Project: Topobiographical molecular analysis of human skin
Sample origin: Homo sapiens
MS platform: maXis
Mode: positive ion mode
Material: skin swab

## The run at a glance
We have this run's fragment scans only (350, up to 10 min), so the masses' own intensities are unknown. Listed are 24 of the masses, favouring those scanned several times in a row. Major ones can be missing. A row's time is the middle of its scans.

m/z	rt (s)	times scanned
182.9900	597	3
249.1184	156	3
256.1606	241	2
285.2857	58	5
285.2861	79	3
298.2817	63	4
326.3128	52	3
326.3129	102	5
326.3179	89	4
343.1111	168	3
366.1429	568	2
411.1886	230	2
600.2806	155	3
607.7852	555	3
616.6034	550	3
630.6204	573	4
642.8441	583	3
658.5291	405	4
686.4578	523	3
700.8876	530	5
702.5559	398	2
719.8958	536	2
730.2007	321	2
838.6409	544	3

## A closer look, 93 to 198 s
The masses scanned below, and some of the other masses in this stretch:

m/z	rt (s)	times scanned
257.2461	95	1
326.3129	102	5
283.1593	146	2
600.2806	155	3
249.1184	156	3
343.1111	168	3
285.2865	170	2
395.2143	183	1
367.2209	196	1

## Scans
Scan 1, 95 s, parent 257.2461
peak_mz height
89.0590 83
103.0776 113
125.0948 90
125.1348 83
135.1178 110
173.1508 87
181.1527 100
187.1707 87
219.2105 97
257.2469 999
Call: Composition C16H33O2+; not identified further. This scan alone may not settle the call.

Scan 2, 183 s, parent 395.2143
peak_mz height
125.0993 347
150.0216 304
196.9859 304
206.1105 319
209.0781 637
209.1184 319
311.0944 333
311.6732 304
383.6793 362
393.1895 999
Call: Tentative composition C21H27N6O2+. This scan alone may not settle the call.

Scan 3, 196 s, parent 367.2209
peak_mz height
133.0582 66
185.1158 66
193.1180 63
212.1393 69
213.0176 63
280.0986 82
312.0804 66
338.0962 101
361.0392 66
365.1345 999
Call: Tentative composition C22H32NaO3+. This ion alone may not settle the call. Some main peaks are unassigned, so the spectrum may be mixed.

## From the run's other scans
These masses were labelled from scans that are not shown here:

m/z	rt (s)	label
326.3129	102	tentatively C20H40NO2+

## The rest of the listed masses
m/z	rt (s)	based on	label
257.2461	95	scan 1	probably C16H33O2+
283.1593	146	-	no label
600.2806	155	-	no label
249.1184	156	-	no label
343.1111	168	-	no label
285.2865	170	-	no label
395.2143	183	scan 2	tentatively C21H27N6O2+
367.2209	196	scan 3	tentatively C22H32NaO3+ (the spectrum may be mixed)